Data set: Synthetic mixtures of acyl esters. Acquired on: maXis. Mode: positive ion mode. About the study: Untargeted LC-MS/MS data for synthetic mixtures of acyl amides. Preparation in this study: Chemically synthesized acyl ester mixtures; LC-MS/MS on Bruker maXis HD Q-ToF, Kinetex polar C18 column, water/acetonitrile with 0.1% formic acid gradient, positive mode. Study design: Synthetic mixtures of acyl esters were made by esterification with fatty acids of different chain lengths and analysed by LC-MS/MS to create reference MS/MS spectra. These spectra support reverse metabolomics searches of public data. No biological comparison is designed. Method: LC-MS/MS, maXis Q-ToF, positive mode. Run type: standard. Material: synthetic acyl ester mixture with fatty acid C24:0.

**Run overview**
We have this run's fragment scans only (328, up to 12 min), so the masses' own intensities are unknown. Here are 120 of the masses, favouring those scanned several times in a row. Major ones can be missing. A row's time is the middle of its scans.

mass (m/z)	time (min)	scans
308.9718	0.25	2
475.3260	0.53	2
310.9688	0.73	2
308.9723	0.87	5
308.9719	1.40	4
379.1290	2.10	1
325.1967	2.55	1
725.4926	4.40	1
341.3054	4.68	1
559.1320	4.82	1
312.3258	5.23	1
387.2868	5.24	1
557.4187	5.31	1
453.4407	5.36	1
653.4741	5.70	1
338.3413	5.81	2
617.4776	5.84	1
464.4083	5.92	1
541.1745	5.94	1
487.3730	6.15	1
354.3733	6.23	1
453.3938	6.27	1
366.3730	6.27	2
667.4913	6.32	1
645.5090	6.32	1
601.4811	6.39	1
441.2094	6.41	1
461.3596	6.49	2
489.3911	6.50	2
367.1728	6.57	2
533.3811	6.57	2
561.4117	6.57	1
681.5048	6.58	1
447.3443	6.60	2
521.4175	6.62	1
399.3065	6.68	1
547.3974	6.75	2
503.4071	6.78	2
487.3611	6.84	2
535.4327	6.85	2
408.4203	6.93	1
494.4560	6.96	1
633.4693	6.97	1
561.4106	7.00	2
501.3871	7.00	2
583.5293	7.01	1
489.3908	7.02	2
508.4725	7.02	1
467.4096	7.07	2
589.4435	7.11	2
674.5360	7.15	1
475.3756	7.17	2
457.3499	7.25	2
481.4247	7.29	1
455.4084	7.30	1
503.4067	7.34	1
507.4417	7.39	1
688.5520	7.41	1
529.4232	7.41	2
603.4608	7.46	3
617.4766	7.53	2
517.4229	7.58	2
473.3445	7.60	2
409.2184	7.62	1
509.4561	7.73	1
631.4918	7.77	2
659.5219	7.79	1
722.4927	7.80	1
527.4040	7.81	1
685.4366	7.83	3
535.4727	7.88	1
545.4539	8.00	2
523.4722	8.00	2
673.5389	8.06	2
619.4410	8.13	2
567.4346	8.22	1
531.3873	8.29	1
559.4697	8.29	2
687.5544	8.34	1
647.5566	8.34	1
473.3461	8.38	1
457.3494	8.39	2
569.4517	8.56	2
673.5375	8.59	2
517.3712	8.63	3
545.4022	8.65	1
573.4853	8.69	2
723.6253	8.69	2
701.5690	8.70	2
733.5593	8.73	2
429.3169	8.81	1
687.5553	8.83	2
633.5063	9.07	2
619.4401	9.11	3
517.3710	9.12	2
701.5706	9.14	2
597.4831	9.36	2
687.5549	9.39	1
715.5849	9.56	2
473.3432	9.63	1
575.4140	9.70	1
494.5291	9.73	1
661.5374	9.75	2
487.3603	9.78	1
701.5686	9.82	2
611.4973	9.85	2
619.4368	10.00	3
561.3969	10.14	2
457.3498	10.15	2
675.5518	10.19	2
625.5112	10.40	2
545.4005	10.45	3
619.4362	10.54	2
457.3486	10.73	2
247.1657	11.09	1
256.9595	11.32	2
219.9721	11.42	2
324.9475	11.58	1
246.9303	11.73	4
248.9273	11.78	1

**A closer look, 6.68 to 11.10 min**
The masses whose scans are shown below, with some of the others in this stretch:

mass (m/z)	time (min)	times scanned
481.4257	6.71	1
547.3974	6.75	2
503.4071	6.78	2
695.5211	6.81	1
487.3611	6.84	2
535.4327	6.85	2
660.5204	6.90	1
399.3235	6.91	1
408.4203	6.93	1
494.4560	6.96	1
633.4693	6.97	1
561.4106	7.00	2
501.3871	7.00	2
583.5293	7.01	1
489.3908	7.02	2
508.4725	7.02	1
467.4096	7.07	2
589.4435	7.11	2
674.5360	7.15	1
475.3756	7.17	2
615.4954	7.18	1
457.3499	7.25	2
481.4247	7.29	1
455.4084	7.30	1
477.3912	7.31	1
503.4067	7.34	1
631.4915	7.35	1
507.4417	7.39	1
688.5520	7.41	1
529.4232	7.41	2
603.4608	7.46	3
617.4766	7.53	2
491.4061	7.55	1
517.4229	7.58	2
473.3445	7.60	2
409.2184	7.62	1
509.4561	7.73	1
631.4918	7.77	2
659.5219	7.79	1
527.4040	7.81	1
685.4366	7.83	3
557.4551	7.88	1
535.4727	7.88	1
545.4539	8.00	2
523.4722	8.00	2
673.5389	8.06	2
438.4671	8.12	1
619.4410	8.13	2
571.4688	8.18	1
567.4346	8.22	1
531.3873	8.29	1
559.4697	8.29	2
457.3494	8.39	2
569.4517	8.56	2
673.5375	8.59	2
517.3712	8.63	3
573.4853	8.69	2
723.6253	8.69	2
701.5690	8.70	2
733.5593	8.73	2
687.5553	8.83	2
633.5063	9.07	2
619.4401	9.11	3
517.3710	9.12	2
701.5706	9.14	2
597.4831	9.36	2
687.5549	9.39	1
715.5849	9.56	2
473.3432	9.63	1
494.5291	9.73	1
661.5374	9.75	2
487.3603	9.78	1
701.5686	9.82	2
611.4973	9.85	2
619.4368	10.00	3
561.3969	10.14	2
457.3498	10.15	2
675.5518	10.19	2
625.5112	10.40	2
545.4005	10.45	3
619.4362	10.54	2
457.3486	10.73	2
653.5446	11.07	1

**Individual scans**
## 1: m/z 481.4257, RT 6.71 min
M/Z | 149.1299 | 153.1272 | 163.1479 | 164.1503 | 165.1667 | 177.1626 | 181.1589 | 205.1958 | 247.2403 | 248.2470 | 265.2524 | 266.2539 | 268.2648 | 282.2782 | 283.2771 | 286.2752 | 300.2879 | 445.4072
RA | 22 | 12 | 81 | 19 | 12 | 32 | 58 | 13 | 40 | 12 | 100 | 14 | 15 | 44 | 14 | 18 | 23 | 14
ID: [M+H]+ of C30H56O4; a weak lead is C=CCCCCCCCCCC(=O)OC(CCCCCC)CCCCCCCCCCC(=O)O or something close to it. (p = 0.52). Class: Fatty Acyls.
Ranked candidates for C30H56O4 [M+H]+: 7% C=CCCCCCCCCCC(=O)OC(CCCCCC)CCCCCCCCCCC(=O)O; 4% 7-[(Z)-octadec-9-enoyl]oxydodecanoic acid, CCCCCCCCC=CCCCCCCCC(=O)OC(CCCCC)CCCCCC(=O)O; 89% other
Annotated peaks: m/z 265.2524 C18H33O+; m/z 181.1589 C12H21O+; m/z 177.1626 C13H21+; m/z 163.1479 C12H19+; m/z 153.1272 C10H17O+

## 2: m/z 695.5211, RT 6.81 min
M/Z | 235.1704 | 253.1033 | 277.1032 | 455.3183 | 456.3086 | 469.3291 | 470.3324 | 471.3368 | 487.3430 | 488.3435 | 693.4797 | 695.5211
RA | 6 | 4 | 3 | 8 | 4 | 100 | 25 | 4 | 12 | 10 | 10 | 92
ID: Likely CCCCCCCCC=CCCCCCCCC(=O)OC1CCC2(C)C(C1)CC(O)C1C2CC(O)C2(C)C(C(C)CCC(=O)O)CCC12 or a close isomer (C42H72O6, [M+Na]+). This ion alone may not settle the call. (p = 0.74).
Annotated peaks: m/z 695.5211 precursor; m/z 487.3430 C30H47O5+

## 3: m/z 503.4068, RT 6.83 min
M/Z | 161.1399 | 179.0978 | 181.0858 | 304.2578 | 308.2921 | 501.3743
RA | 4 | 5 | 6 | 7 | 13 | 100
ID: Elutes with scan 1, and the two masses fit one molecule, C30H56O4, as [M+H]+ there and [M+Na]+ here. The ion is then C30H56NaO4+.

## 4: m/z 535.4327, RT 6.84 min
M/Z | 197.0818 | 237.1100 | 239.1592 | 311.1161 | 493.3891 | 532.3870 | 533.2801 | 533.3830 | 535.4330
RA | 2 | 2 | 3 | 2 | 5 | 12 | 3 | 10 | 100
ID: Tentative composition C31H60NaO5+. This ion alone may not settle the call.

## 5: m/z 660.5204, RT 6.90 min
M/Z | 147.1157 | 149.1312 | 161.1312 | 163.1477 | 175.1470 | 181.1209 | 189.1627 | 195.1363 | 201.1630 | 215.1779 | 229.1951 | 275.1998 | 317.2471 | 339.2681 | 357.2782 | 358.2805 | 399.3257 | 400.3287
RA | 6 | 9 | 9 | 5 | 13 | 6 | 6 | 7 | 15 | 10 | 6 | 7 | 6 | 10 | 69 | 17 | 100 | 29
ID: Tentative composition C40H70NO6+. (p = 0.54).
Annotated peaks: m/z 399.3257 C27H43O2+; m/z 357.2782 C24H37O2+; m/z 339.2681 C24H35O+; m/z 317.2471 C21H33O2+; m/z 275.1998 C18H27O2+; m/z 229.1951 C17H25+; m/z 201.1630 C15H21+; m/z 189.1627 C14H21+; m/z 175.1470 C13H19+; m/z 163.1477 C12H19+; m/z 147.1157 C11H15+

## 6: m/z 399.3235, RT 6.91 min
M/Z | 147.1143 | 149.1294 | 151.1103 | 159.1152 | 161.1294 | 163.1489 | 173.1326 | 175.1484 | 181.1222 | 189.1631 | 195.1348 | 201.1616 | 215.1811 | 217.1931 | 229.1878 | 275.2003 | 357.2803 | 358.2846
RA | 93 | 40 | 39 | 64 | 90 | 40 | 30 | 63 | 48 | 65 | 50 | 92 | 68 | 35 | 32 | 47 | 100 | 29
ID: Low-mass fragments fit 173.1326 C13H17+.

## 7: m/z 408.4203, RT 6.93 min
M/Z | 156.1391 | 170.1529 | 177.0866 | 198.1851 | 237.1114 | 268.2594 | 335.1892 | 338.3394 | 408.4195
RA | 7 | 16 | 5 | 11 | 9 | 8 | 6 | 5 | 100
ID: [M+H]+ of C27H53NO; a weak lead is N-pentyldocos-11-enamide, CCCCCCCCCCC=CCCCCCCCCCC(=O)NCCCCC or something close to it.

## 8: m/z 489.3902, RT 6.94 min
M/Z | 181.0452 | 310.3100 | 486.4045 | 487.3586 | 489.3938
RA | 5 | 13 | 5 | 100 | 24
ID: Tentative composition C29H54NaO4+. This ion alone may not settle the call.

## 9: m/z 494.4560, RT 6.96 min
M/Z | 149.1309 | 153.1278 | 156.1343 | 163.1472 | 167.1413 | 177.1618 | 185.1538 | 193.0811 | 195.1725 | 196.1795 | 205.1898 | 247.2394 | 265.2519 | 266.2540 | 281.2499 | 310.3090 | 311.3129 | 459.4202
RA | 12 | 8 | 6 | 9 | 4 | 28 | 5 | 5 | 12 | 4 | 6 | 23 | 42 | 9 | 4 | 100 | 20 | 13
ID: Tentative composition C31H60NO3+. (p = 0.73).
Annotated peaks: m/z 459.4202 C31H55O2+ (loss of H2O + NH3); m/z 310.3090 C20H40NO+ (loss of C11H20O2); m/z 265.2519 C18H33O+; m/z 185.1538 C11H21O2+; m/z 163.1472 C12H19+; m/z 153.1278 C10H17O+

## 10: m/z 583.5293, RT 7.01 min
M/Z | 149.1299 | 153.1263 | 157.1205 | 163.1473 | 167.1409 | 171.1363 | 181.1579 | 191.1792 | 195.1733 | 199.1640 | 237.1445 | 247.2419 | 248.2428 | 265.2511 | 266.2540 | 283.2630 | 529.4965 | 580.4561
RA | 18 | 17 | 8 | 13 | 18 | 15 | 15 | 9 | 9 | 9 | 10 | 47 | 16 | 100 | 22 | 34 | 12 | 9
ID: [M+H]+ of C36H70O5; a weak lead is 12-(12-hydroxyoctadecanoyloxy)octadecanoic acid, CCCCCCC(O)CCCCCCCCCCC(=O)OC(CCCCCC)CCCCCCCCCCC(=O)O or something close to it. (p = 0.52). Class: Fatty Acyls.
Ranked candidates for C36H70O5 [M+H]+: 23% 12-(12-hydroxyoctadecanoyloxy)octadecanoic acid, CCCCCCC(O)CCCCCCCCCCC(=O)OC(CCCCCC)CCCCCCCCCCC(=O)O; 8% 12-(7-hydroxyoctadecanoyloxy)octadecanoic acid, CCCCCCCCCCCC(O)CCCCCC(=O)OC(CCCCCC)CCCCCCCCCCC(=O)O; 8% 2-(12-hydroxyoctadecanoyloxy)octadecanoic acid, CCCCCCCCCCCCCCCCC(OC(=O)CCCCCCCCCCC(O)CCCCCC)C(=O)O; 4% 2-(18-hydroxyoctadecanoyloxy)octadecanoic acid, CCCCCCCCCCCCCCCCC(OC(=O)CCCCCCCCCCCCCCCCCO)C(=O)O; 57% other
Annotated peaks: m/z 529.4965 C36H65O2+ (loss of 3 H2O); m/z 283.2630 C18H35O2+; m/z 265.2511 C18H33O+; m/z 247.2419 C18H31+; m/z 195.1733 C13H23O+; m/z 191.1792 C14H23+; m/z 181.1579 C12H21O+; m/z 163.1473 C12H19+; m/z 153.1263 C10H17O+

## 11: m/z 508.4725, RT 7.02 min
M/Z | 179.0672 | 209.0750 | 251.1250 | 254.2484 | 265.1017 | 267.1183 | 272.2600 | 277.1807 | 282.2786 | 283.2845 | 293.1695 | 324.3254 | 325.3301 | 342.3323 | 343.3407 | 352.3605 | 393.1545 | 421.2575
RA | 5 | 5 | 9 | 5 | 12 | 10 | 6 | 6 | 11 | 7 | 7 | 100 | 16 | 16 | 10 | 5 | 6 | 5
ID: Likely formula C32H61NO3 ([M+H]+, ion C32H62NO3+). A better scan would help confirm this. (p = 0.72).
Annotated peaks: m/z 324.3254 C21H42NO+ (loss of C11H20O2); m/z 282.2786 C18H36NO+; m/z 254.2484 C16H32NO+

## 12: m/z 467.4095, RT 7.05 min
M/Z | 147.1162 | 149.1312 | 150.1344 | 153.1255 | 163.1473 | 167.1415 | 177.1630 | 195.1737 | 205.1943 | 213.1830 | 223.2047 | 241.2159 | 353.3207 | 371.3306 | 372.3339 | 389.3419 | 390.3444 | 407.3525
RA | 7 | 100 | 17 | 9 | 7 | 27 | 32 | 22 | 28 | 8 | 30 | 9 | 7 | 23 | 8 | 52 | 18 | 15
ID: Likely formula C29H54O4 ([M+H]+, ion C29H55O4+). (p = 0.98).
Ranked candidates for C29H54O4 [M+H]+: 8% 3-[(Z)-pentadec-10-enoyl]oxytetradecanoic acid, CCCCC=CCCCCCCCCC(=O)OC(CCCCCCCCCCC)CC(=O)O; 5% C=CCCCCCCCCC(=O)OC(CCCCCCCCCCCCCCCC)C(=O)O (in silico); 5% 3-tridec-12-enoyloxyhexadecanoic acid, C=CCCCCCCCCCCC(=O)OC(CCCCCCCCCCCCC)CC(=O)O; 5% 3-[(Z)-tetradec-9-enoyl]oxypentadecanoic acid, CCCCC=CCCCCCCCC(=O)OC(CCCCCCCCCCCC)CC(=O)O; 3% C=CCCCCCCCCC(=O)OC(CCCCCCCCCCCCCCC)CC(=O)O (in silico); 74% other
Annotated peaks: m/z 407.3525 C26H47O3+ (loss of C3H8O); m/z 389.3419 C26H45O2+; m/z 371.3306 C26H43O+; m/z 353.3207 C26H41+; m/z 241.2159 C15H29O2+; m/z 223.2047 C15H27O+; m/z 205.1943 C15H25+; m/z 195.1737 C13H23O+; m/z 177.1630 C13H21+; m/z 163.1473 C12H19+; m/z 149.1312 C11H17+; m/z 147.1162 C11H15+

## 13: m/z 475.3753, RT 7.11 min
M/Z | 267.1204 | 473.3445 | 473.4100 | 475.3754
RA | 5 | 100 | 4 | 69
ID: The ion is C28H52NaO4+. This ion alone may not settle the call.

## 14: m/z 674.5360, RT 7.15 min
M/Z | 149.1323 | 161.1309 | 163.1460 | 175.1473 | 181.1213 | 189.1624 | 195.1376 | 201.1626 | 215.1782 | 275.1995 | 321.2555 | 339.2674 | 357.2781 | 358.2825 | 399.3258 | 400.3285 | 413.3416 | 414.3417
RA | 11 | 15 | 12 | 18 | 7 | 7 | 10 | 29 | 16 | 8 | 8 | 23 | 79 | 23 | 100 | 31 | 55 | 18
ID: Low-mass fragments fit 149.1323 C11H17+.

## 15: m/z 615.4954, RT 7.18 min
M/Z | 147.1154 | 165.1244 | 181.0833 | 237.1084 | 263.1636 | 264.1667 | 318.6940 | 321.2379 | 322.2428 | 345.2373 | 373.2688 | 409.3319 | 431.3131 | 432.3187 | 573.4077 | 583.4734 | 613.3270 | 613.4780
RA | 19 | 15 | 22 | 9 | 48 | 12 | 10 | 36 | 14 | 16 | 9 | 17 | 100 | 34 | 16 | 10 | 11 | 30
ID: Tentative composition C37H68NaO5+. This ion alone may not settle the call. (p = 0.80).
Annotated peaks: m/z 431.3131 C25H44NaO4+ (loss of C12H24O); m/z 409.3319 C25H45O4+; m/z 321.2379 C18H34NaO3+; m/z 263.1636 C16H23O3+; m/z 237.1084 C11H18NaO4+; m/z 181.0833 C8H14NaO3+; m/z 165.1244 C9H18NaO+

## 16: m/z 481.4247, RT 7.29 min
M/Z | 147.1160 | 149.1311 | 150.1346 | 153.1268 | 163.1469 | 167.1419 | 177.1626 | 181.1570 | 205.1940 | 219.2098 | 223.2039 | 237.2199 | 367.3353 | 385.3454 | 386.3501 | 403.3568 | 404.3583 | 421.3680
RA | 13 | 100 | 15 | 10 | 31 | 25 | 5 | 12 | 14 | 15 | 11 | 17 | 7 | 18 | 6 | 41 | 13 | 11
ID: The ion is C30H57O4+. (p = 1.00).
Annotated peaks: m/z 421.3680 C27H49O3+ (loss of C3H8O); m/z 403.3568 C27H47O2+; m/z 385.3454 C27H45O+; m/z 367.3353 C27H43+; m/z 237.2199 C16H29O+; m/z 219.2098 C16H27+; m/z 205.1940 C15H25+; m/z 177.1626 C13H21+; m/z 167.1419 C11H19O+; m/z 163.1469 C12H19+; m/z 153.1268 C10H17O+; m/z 147.1160 C11H15+

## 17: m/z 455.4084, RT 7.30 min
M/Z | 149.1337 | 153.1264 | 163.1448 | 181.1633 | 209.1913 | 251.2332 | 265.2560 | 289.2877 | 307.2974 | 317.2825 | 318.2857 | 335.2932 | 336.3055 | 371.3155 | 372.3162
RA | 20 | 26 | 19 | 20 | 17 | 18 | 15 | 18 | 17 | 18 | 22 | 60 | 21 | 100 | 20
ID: Tentative composition C28H55O4+. A better scan would help confirm this. Much of the strong signal is not assigned to this ion.

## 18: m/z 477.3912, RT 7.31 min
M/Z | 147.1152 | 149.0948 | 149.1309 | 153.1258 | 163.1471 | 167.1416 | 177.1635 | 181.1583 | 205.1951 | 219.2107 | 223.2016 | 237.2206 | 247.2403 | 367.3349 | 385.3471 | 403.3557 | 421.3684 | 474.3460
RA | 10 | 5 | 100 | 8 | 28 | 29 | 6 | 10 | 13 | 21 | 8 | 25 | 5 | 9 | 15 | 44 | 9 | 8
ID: Tentative composition C28H54NaO4+. This ion alone may not settle the call. (p = 0.57).
Annotated peaks: m/z 421.3684 C27H49O3+; m/z 385.3471 C27H45O+; m/z 367.3349 C27H43+; m/z 237.2206 C16H29O+; m/z 219.2107 C16H27+; m/z 205.1951 C15H25+; m/z 181.1583 C12H21O+; m/z 177.1635 C13H21+; m/z 163.1471 C12H19+; m/z 149.0948 C10H13O+

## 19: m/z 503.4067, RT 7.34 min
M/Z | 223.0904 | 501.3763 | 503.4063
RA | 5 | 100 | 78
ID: Tentative composition C30H56NaO4+. A better scan would help confirm this.

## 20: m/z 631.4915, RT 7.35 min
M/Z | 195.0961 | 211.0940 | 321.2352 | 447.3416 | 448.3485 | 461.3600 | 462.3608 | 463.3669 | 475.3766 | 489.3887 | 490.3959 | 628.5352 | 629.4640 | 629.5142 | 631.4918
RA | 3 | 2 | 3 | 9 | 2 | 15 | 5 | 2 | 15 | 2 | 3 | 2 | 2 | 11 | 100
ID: Tentative composition C37H68NaO6+. This ion alone may not settle the call. (p = 0.76).
Annotated peaks: m/z 631.4918 precursor; m/z 489.3887 C29H54NaO4+ (loss of C8H14O2); m/z 447.3416 C26H48NaO4+ (loss of C11H20O2); m/z 211.0940 C9H16NaO4+

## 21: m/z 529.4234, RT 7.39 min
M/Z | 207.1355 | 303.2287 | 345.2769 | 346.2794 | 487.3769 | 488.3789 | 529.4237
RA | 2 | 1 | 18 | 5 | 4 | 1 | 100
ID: [M+Na]+ of C32H58O4; a weak lead is 7-[(9Z,12Z)-octadeca-9,12-dienoyl]oxytetradecanoic acid, CCCCCC=CCC=CCCCCCCCC(=O)OC(CCCCCCC)CCCCCC(=O)O or something close to it. This ion alone may not settle the call. (p = 0.52).
Annotated peaks: m/z 529.4237 precursor; m/z 487.3769 C29H52NaO4+ (loss of C3H6); m/z 303.2287 C18H32NaO2+; m/z 207.1355 C11H20NaO2+

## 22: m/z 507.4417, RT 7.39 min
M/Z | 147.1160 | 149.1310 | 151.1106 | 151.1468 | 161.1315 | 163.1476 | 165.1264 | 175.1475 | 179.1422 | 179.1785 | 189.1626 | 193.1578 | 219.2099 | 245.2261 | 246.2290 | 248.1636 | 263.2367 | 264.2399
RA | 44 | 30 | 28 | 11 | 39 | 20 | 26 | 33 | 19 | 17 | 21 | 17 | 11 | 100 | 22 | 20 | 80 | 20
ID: Comes out with scan 21, and together they fit one molecule, C32H58O4, as [M+Na]+ there and [M+H]+ here. So this ion is probably C32H59O4+.
Annotated peaks: m/z 263.2367 C18H31O+; m/z 245.2261 C18H29+; m/z 219.2099 C16H27+; m/z 193.1578 C13H21O+; m/z 189.1626 C14H21+; m/z 179.1785 C13H23+; m/z 179.1422 C12H19O+; m/z 175.1475 C13H19+; m/z 165.1264 C11H17O+; m/z 163.1476 C12H19+; m/z 161.1315 C12H17+; m/z 151.1106 C10H15O+; m/z 147.1160 C11H15+

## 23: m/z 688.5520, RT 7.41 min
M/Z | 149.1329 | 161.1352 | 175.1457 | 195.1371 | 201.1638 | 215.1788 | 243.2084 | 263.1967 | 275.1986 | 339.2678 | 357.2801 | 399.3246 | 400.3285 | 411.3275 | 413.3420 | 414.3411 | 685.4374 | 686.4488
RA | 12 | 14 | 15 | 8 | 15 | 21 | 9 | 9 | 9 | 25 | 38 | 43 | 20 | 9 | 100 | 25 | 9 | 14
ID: Tentative composition C42H74NO6+. (p = 0.69).
Annotated peaks: m/z 413.3420 C28H45O2+; m/z 399.3246 C27H43O2+; m/z 339.2678 C24H35O+; m/z 215.1788 C16H23+; m/z 201.1638 C15H21+; m/z 195.1371 C12H19O2+; m/z 149.1329 C11H17+

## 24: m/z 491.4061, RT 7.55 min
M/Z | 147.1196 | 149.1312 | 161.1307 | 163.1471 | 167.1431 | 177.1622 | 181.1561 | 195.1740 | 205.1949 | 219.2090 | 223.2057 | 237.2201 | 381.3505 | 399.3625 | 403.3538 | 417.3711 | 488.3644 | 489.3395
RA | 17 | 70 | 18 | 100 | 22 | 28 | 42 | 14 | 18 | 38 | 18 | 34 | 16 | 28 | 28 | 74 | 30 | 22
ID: Tentative composition C29H56NaO4+. This ion alone may not settle the call. (p = 0.60).
Annotated peaks: m/z 403.3538 C25H48NaO2+ (loss of C4H8O2); m/z 399.3625 C28H47O+; m/z 381.3505 C28H45+; m/z 237.2201 C16H29O+; m/z 223.2057 C15H27O+; m/z 205.1949 C15H25+; m/z 195.1740 C13H23O+; m/z 181.1561 C10H22NaO+; m/z 167.1431 C11H19O+; m/z 163.1471 C12H19+; m/z 149.1312 C11H17+

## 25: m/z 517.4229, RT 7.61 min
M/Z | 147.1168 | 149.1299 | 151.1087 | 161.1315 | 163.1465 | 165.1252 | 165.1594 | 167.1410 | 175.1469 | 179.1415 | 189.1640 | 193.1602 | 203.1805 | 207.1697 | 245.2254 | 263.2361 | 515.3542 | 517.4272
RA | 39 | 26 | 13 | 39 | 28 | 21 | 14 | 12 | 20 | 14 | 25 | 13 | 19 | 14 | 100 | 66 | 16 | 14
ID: [M+Na]+ of C31H58O4; a weak lead is 12-tridec-12-enoyloxyoctadecanoic acid, C=CCCCCCCCCCCC(=O)OC(CCCCCC)CCCCCCCCCCC(=O)O or something close to it. (p = 0.65). Class: Fatty Acyls. This ion alone may not settle the call.
Annotated peaks: m/z 517.4272 precursor; m/z 263.2361 C18H31O+; m/z 245.2254 C18H29+; m/z 189.1640 C14H21+; m/z 175.1469 C13H19+; m/z 167.1410 C9H20NaO+; m/z 165.1252 C9H18NaO+; m/z 161.1315 C12H17+; m/z 151.1087 C8H16NaO+; m/z 147.1168 C11H15+

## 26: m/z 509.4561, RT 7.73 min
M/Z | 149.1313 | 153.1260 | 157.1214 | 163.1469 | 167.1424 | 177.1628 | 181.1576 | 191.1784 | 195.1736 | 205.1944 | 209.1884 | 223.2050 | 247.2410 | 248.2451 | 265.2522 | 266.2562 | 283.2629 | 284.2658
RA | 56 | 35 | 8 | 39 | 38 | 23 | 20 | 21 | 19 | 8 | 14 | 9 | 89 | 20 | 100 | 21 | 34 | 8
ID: The ion is C32H61O4+. (p = 1.00). Class: Fatty Acyls.
Annotated peaks: m/z 283.2629 C18H35O2+; m/z 265.2522 C18H33O+; m/z 247.2410 C18H31+; m/z 223.2050 C15H27O+; m/z 205.1944 C15H25+; m/z 195.1736 C13H23O+; m/z 191.1784 C14H23+; m/z 181.1576 C12H21O+; m/z 177.1628 C13H21+; m/z 167.1424 C11H19O+; m/z 163.1469 C12H19+; m/z 157.1214 C9H17O2+; m/z 149.1313 C11H17+

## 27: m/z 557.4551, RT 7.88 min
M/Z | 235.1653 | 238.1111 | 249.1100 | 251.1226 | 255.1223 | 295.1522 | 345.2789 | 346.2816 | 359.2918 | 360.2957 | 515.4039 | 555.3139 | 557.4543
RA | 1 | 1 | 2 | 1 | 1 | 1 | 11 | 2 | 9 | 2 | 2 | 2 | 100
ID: Likely formula C34H62O4 ([M+Na]+, ion C34H62NaO4+). (p = 0.89). Class: Fatty Acyls. This ion alone may not settle the call.
Annotated peaks: m/z 557.4543 precursor; m/z 515.4039 C31H56NaO4+ (loss of C3H6); m/z 359.2918 C22H40NaO2+ (loss of C12H22O2); m/z 345.2789 C23H37O2+; m/z 249.1100 C12H18NaO4+; m/z 235.1653 C13H24NaO2+

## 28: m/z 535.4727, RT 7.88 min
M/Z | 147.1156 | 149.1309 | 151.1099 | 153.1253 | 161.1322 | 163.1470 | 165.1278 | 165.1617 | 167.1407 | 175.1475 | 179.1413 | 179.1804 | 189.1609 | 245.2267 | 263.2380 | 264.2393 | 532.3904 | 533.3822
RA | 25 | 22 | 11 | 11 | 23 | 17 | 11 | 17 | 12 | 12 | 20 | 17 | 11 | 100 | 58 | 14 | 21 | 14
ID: Elutes with scan 27, and the two masses fit one molecule, C34H62O4, as [M+Na]+ there and [M+H]+ here. That would make the ion C34H63O4+.
Annotated peaks: m/z 245.2267 C18H29+; m/z 175.1475 C13H19+; m/z 165.1278 C11H17O+; m/z 163.1470 C12H19+; m/z 161.1322 C12H17+; m/z 147.1156 C11H15+

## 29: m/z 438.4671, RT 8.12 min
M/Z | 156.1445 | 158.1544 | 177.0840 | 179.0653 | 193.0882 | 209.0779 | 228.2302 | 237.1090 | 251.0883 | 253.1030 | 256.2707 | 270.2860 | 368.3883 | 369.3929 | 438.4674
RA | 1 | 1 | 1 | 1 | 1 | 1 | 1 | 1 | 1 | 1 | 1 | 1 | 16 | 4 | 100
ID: Formula candidates: C29H60NO+ 0.13.

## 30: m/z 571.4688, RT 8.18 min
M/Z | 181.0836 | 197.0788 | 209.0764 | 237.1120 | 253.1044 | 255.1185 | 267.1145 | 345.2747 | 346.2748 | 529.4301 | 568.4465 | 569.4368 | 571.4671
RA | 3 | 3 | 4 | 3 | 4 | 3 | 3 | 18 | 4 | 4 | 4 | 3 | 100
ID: Tentative composition C35H64NaO4+. This ion alone may not settle the call.

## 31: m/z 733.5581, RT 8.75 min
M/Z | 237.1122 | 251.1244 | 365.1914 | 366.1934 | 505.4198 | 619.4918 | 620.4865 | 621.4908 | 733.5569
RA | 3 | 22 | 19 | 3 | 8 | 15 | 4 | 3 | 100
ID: Tentative composition C42H78NaO8+. This ion alone may not settle the call. (p = 0.54).
Annotated peaks: m/z 733.5569 precursor; m/z 505.4198 C30H58NaO4+; m/z 365.1914 C18H30NaO6+; m/z 251.1244 C12H20NaO4+; m/z 237.1122 C13H17O4+

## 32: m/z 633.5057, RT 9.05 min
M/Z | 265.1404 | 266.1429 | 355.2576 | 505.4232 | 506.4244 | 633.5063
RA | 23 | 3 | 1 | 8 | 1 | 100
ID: Tentative composition C37H70NaO6+. A better scan would help confirm this. (p = 0.74).
Annotated peaks: m/z 633.5063 precursor; m/z 265.1404 C13H22NaO4+

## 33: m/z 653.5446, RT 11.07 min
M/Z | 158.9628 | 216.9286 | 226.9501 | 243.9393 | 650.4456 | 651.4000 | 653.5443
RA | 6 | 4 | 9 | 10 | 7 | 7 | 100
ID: Reads as inorganic or metal-containing ion. (p = 0.65)

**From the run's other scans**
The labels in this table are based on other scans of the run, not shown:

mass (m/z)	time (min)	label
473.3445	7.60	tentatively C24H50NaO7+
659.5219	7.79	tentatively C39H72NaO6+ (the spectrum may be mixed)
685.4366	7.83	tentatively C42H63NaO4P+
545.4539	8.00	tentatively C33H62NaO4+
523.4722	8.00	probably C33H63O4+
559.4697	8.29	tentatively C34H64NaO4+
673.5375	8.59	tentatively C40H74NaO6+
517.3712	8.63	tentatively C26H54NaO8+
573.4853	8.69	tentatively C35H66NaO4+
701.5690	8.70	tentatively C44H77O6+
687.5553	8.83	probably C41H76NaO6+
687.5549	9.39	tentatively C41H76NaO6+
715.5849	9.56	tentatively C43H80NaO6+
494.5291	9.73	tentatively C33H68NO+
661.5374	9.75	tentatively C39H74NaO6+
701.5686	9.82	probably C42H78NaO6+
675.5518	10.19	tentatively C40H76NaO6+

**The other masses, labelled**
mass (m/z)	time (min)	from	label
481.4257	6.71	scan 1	tentatively C=CCCCCCCCCCC(=O)OC(CCCCCC)CCCCCCCCCCC(=O)O or an isomer, C30H56O4 [M+H]+
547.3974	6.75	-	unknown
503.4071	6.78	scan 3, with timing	probably [M+Na]+ of the molecule that gives 481.4257 (tentatively C=CCCCCCCCCCC(=O)OC(CCCCCC)CCCCCCCCCCC(=O)O or an isomer)
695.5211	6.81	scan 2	likely CCCCCCCCC=CCCCCCCCC(=O)OC1CCC2(C)C(C1)CC(O)C1C2CC(O)C2(C)C(C(C)CCC(=O)O)CCC12 or an isomer, C42H72O6 [M+Na]+
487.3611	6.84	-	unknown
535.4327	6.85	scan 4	tentatively C31H60NaO5+
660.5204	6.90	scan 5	tentatively C40H70NO6+
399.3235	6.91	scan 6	unknown
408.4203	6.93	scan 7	tentatively N-pentyldocos-11-enamide or an isomer, C27H53NO [M+H]+, usually a lab contaminant
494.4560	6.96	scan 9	tentatively C31H60NO3+
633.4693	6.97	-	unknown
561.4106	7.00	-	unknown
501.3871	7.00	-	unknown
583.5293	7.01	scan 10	tentatively 12-(12-hydroxyoctadecanoyloxy)octadecanoic acid or an isomer, C36H70O5 [M+H]+, usually a lab contaminant
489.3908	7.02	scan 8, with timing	probably [M+Na]+ of the molecule that gives 467.4096 (C29H54O4)
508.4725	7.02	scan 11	probably C32H61NO3 [M+H]+
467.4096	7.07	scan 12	probably C29H54O4 [M+H]+
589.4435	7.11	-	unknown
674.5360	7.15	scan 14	unknown
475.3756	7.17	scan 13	probably C28H52NaO4+
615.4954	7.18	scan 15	tentatively C37H68NaO5+
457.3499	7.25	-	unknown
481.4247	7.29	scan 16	C30H57O4+
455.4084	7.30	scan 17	tentatively C28H55O4+ (the spectrum may be mixed)
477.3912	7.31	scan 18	tentatively C28H54NaO4+
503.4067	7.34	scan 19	tentatively C30H56NaO4+
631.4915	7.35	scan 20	tentatively C37H68NaO6+
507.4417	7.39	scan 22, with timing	probably [M+H]+ of the molecule that gives 529.4232 (C32H58O4)
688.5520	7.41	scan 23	tentatively C42H74NO6+
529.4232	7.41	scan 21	tentatively 7-[(9Z,12Z)-octadeca-9,12-dienoyl]oxytetradecanoic acid or an isomer, C32H58O4 [M+Na]+
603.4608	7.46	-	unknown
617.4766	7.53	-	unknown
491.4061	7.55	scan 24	tentatively C29H56NaO4+
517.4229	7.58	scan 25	tentatively 12-tridec-12-enoyloxyoctadecanoic acid or an isomer, C31H58O4 [M+Na]+
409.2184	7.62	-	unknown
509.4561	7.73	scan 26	C32H61O4+
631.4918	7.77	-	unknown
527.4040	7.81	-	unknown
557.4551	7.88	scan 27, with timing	probably [M+Na]+ of the molecule that gives 535.4727 (C34H62O4)
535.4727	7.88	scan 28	probably C34H62O4 [M+H]+
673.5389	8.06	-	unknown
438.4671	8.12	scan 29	unknown
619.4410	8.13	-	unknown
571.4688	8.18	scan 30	tentatively C35H64NaO4+
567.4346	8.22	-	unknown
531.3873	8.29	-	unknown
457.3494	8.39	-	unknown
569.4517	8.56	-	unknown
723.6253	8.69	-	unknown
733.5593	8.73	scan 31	tentatively C42H78NaO8+
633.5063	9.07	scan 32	tentatively C37H70NaO6+
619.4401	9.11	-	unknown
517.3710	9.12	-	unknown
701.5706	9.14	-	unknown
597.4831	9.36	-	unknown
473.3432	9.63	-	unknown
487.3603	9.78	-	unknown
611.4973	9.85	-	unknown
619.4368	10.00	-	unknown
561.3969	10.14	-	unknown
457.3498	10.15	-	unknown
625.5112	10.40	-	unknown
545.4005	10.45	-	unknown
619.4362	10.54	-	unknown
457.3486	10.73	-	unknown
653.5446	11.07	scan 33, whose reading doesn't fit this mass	unknown

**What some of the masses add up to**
- At 6.71 min, 2 masses probably come from one molecule, tentatively C=CCCCCCCCCCC(=O)OC(CCCCCC)CCCCCCCCCCC(=O)O or an isomer (C30H56O4): 481.4257 [M+H]+ and 503.4071 [M+Na]+.
- At 7.07 min, 2 masses probably come from one molecule, C29H54O4: 467.4096 [M+H]+ and 489.3908 [M+Na]+.
- At 7.41 min, 2 masses probably come from one molecule, tentatively 7-[(9Z,12Z)-octadeca-9,12-dienoyl]oxytetradecanoic acid or an isomer (C32H58O4): 529.4232 [M+Na]+ and 507.4417 [M+H]+.
- At 7.88 min, 2 masses probably come from one molecule, C34H62O4: 535.4727 [M+H]+ and 557.4551 [M+Na]+.